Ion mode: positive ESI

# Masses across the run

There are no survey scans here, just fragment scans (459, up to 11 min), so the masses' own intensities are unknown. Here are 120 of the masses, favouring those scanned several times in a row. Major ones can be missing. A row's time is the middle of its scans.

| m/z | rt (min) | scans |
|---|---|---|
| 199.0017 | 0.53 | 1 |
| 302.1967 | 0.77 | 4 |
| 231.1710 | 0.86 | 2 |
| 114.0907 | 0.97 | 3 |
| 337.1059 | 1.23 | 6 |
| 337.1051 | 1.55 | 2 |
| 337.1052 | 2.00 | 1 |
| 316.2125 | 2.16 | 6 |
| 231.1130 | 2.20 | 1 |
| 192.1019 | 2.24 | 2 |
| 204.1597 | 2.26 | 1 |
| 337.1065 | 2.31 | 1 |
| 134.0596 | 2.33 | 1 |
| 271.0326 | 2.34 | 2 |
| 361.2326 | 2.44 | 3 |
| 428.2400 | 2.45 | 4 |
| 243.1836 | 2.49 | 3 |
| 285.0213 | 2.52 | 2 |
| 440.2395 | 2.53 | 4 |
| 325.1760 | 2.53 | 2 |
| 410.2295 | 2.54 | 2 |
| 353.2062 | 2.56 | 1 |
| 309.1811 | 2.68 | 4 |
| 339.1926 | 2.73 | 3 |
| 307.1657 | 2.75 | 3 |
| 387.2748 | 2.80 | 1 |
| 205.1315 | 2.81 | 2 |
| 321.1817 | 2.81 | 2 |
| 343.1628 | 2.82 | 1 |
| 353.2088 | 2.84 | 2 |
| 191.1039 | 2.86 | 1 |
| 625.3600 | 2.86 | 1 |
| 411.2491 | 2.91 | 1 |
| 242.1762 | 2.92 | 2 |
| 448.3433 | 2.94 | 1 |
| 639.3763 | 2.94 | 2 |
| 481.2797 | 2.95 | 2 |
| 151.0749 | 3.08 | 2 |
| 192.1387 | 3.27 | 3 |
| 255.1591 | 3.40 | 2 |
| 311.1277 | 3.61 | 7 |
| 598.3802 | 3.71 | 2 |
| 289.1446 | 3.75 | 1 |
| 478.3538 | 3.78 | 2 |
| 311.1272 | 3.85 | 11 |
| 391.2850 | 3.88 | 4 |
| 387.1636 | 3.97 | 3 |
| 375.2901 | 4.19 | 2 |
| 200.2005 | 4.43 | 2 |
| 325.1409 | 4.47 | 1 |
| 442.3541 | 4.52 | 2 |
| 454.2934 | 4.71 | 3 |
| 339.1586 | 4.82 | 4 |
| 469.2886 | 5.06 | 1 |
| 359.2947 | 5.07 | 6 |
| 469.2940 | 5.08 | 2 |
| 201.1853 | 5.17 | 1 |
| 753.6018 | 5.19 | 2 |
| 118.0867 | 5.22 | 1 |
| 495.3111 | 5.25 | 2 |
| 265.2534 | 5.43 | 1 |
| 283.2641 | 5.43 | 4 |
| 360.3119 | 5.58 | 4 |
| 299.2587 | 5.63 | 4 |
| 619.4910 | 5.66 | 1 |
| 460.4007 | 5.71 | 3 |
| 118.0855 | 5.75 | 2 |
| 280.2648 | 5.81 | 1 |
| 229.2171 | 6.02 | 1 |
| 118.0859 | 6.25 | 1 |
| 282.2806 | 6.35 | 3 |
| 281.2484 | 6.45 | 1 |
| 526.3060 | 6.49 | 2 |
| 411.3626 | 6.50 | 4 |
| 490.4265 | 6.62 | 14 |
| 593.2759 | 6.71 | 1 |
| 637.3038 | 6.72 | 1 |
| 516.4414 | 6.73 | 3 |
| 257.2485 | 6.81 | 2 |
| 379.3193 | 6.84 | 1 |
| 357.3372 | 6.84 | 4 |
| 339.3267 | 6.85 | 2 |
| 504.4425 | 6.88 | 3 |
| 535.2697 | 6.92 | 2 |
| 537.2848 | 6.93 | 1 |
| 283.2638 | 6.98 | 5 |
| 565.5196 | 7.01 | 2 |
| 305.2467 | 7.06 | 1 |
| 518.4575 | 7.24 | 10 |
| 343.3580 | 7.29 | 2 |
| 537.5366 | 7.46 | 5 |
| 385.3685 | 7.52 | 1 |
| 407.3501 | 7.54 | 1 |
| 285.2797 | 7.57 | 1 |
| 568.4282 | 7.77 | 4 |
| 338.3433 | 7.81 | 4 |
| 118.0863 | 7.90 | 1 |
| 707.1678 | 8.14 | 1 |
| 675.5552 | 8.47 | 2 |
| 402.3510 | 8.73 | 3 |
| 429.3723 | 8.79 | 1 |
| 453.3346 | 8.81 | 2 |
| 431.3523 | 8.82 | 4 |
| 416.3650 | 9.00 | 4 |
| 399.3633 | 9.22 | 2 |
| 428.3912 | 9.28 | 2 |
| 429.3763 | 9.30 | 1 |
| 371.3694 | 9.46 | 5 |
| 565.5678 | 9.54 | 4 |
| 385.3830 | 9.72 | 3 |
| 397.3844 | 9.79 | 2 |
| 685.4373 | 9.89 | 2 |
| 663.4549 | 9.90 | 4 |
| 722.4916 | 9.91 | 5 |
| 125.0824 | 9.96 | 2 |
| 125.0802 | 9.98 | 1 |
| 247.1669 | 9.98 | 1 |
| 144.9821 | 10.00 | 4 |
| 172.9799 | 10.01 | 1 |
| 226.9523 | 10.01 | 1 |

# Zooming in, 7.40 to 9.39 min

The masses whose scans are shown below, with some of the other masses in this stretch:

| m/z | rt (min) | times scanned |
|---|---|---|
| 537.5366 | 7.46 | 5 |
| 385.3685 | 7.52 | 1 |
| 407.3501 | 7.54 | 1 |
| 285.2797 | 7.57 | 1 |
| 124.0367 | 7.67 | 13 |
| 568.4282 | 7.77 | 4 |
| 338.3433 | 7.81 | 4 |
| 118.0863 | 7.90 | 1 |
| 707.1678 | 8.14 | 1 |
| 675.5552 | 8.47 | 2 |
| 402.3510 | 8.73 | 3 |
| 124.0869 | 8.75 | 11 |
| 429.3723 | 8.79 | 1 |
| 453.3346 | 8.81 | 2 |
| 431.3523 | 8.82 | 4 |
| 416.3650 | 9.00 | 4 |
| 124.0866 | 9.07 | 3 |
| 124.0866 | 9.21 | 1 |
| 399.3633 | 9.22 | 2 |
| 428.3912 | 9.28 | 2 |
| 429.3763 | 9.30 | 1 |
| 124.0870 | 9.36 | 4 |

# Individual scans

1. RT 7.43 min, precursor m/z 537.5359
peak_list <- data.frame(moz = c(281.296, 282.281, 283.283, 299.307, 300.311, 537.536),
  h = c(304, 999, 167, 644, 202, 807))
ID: The ion is C34H69N2O2+. A better scan would help confirm this.

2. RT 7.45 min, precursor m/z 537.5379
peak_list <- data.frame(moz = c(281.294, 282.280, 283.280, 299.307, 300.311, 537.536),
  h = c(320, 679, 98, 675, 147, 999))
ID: Tentatively N-[2-(hexadecanoylamino)ethyl]hexadecanamide, CCCCCCCCCCCCCCCC(=O)NCCNC(=O)CCCCCCCCCCCCCCC or a related isomer (C34H68N2O2, [M+H]+). Likely class: Fatty Acyls.
Assigned peaks: 281.294 C18H37N2+ | 282.280 C18H36NO+ | 299.307 C18H39N2O+ | 537.536 C34H69N2O2+ precursor

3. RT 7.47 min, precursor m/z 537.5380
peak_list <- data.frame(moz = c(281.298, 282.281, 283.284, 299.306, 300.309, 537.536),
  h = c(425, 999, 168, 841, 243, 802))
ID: The ion is C34H69N2O2+. A better scan would help confirm this.

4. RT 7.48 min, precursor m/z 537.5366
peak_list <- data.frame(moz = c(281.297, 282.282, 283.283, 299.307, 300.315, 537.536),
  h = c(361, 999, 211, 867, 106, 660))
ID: The ion is C34H69N2O2+. A better scan would help confirm this.

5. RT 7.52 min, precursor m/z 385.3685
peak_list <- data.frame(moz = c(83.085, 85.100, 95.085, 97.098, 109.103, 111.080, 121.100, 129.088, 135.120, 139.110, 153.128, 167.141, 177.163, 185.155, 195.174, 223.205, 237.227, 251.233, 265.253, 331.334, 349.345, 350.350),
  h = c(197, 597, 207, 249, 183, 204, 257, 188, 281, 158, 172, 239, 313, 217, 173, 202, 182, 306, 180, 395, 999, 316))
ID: Ion formula probably C24H49O3+. A better scan would help confirm this.

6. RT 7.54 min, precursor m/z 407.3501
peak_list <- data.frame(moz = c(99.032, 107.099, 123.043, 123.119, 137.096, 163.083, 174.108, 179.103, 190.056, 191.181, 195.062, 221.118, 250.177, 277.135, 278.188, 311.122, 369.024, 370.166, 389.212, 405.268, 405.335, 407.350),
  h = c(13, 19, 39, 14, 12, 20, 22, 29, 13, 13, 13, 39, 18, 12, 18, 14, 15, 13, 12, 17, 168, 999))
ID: Ion formula probably C24H48NaO3+. Another ion of the same compound would help confirm this.

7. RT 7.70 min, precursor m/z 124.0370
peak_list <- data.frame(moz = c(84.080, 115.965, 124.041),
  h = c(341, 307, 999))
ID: Ion formula probably C4H7NNaO2+. A better scan would help confirm this.

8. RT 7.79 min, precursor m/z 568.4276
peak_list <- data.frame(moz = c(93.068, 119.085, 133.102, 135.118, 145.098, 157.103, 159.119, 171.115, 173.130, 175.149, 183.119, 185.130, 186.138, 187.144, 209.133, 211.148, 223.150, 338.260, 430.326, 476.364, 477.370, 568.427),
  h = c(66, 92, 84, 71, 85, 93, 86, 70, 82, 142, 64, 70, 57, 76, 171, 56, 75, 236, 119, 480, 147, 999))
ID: Low-mass fragments fit 133.102 C10H13+, 119.085 C9H11+.

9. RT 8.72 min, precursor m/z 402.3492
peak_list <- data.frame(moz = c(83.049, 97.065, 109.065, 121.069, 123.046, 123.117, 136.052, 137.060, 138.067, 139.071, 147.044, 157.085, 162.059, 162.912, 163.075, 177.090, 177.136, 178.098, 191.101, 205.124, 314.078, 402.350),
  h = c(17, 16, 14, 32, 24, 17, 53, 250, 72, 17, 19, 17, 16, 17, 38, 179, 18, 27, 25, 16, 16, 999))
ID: Low-mass fragments fit 123.117 C9H15+, 109.065 C7H9O+, 97.065 C6H9O+, 83.049 C5H7O+.

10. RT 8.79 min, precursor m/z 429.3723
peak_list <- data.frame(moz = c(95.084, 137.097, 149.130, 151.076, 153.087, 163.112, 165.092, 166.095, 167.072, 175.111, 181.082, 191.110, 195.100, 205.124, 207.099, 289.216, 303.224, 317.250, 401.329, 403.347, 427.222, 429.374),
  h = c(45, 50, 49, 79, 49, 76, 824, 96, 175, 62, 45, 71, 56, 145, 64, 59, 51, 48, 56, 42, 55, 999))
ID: The ion is C29H49O2+. A better scan would help confirm this.

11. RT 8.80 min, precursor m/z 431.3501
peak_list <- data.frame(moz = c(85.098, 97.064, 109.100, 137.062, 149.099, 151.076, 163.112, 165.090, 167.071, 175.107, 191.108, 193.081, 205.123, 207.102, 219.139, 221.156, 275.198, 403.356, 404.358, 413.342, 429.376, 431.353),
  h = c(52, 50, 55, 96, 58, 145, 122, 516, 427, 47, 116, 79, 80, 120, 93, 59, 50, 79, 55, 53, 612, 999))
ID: The ion is C28H47O3+. A better scan would help confirm this.
Assigned peaks: 97.064 C6H9O+ | 109.100 C8H13+ | 151.076 C9H11O2+ | 163.112 C11H15O+ | 165.090 C10H13O2+ | 167.071 C9H11O3+ | 205.123 C13H17O2+ | 207.102 C12H15O3+ | 403.356 C27H47O2+ loss of CO | 413.342 C28H45O2+ loss of H2O | 431.353 C28H47O3+ precursor

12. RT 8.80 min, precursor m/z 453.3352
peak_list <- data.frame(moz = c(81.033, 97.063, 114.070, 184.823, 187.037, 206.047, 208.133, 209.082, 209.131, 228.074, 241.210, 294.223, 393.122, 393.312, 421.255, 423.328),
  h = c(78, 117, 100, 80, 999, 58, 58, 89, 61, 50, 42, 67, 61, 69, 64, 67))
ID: Ion formula probably C28H46NaO3+. Another ion of the same compound would help confirm this.
Assigned peaks: 81.033 C5H5O+ | 97.063 C4H10NaO+ | 187.037 C9H8NaO3+ | 393.312 C26H42NaO+ loss of C2H4O2

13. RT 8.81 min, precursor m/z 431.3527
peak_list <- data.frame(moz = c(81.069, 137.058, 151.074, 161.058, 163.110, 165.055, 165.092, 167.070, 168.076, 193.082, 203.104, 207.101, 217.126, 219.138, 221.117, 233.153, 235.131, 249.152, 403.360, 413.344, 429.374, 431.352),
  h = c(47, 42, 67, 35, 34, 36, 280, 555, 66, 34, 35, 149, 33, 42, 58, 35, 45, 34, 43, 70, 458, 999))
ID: Ion formula probably C28H47O3+. A better scan would help confirm this.
Assigned peaks: 81.069 C6H9+ | 165.055 C9H9O3+ | 165.092 C10H13O2+ | 167.070 C9H11O3+ | 207.101 C12H15O3+ | 219.138 C14H19O2+ | 221.117 C13H17O3+ | 233.153 C15H21O2+ | 235.131 C14H19O3+ | 431.352 C28H47O3+ precursor

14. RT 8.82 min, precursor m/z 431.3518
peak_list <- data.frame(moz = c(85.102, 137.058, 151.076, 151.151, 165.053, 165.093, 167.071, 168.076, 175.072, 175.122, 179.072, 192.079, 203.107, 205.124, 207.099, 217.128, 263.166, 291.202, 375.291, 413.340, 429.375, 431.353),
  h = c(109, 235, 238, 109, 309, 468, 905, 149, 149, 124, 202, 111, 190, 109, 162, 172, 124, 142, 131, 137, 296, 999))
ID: Ion formula probably C28H47O3+. A better scan would help confirm this.

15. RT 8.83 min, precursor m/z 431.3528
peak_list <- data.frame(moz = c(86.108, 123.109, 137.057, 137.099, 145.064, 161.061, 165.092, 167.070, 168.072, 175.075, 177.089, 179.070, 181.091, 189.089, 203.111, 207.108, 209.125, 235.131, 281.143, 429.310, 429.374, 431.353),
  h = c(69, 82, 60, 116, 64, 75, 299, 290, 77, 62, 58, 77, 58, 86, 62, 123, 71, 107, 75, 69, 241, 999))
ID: Ion formula probably C28H47O3+.

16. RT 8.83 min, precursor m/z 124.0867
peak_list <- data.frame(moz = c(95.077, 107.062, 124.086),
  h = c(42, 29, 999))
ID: The ion is C6H10N3+. A better scan would help confirm this.

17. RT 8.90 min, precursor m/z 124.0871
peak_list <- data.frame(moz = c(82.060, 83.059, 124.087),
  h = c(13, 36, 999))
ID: The ion is C6H10N3+. A better scan would help confirm this.

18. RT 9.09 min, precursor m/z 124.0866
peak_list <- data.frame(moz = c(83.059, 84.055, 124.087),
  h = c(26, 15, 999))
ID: The ion is C6H10N3+. A better scan would help confirm this.

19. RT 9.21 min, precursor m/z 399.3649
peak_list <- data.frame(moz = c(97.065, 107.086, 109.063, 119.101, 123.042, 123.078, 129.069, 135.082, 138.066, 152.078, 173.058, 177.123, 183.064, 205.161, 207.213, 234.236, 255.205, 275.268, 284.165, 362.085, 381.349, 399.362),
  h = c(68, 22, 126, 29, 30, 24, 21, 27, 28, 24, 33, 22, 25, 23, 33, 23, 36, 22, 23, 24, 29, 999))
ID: Ion formula probably C28H47O+. A better scan would help confirm this.

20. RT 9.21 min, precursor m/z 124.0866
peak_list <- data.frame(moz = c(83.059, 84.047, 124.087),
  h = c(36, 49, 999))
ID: The ion is C6H10N3+. A better scan would help confirm this.

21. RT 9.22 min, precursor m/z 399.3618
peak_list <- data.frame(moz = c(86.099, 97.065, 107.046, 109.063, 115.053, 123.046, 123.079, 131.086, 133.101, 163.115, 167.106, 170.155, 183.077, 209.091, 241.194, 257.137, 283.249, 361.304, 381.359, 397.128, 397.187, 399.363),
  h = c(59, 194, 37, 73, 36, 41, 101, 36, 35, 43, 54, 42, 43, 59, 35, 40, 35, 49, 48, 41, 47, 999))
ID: Ion formula probably C28H47O+.

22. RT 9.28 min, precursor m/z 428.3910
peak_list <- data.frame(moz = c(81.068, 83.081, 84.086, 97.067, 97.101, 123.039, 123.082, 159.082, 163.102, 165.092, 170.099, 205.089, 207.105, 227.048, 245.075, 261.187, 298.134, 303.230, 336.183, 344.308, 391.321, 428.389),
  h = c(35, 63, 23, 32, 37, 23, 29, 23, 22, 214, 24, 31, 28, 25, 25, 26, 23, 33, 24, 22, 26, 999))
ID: Low-mass fragments fit 97.101 C7H13+.

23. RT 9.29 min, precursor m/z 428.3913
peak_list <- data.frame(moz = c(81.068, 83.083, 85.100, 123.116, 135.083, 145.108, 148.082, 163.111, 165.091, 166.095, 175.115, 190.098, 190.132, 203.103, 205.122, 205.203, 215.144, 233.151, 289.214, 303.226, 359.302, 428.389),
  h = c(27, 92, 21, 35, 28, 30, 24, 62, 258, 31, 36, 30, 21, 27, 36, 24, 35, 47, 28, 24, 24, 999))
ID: Low-mass fragments fit 145.108 C5H13N4O+, 85.100 C6H13+.

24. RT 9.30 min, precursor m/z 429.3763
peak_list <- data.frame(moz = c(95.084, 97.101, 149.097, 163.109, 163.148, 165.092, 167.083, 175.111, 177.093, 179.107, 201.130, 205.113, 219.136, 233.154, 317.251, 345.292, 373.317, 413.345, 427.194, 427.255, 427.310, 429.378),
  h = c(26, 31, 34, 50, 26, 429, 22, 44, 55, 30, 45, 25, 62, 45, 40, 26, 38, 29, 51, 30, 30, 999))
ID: Low-mass fragments fit 163.148 C12H19+, 149.097 C10H13O+, 97.101 C7H13+.

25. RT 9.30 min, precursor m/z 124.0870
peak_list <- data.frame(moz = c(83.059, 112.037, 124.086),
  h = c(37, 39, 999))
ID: The ion is C6H10N3+. A better scan would help confirm this.

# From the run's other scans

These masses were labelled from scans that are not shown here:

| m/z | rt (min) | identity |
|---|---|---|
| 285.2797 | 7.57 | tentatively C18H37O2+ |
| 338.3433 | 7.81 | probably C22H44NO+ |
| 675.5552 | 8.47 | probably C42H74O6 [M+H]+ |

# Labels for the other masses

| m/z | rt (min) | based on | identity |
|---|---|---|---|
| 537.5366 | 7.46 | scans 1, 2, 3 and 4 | tentatively N-[2-(hexadecanoylamino)ethyl]hexadecanamide or an isomer, C34H68N2O2 [M+H]+, usually a lab contaminant |
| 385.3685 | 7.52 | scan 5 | tentatively C24H49O3+ |
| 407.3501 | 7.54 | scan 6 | tentatively C24H48NaO3+ |
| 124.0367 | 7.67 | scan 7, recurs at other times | tentatively C4H7NNaO2+ (perhaps background, or a peak's tail) |
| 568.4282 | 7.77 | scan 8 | no label |
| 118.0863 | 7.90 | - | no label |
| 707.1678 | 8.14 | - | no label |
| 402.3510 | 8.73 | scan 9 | no label |
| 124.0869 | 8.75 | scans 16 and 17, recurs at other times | probably C6H10N3+ (perhaps background, or a peak's tail) |
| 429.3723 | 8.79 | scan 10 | probably C29H49O2+ |
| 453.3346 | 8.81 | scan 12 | tentatively C28H46NaO3+ |
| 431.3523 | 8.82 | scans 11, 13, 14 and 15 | probably C28H47O3+ |
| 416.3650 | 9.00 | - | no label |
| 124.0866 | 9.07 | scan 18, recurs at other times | probably C6H10N3+ (perhaps background, or a peak's tail) |
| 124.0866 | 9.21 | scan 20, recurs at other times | probably C6H10N3+ (perhaps background, or a peak's tail) |
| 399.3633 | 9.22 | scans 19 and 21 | tentatively C28H47O+ |
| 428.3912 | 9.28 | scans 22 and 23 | no label |
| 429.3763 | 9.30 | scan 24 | no label |
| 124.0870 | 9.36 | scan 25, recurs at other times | probably C6H10N3+ (perhaps background, or a peak's tail) |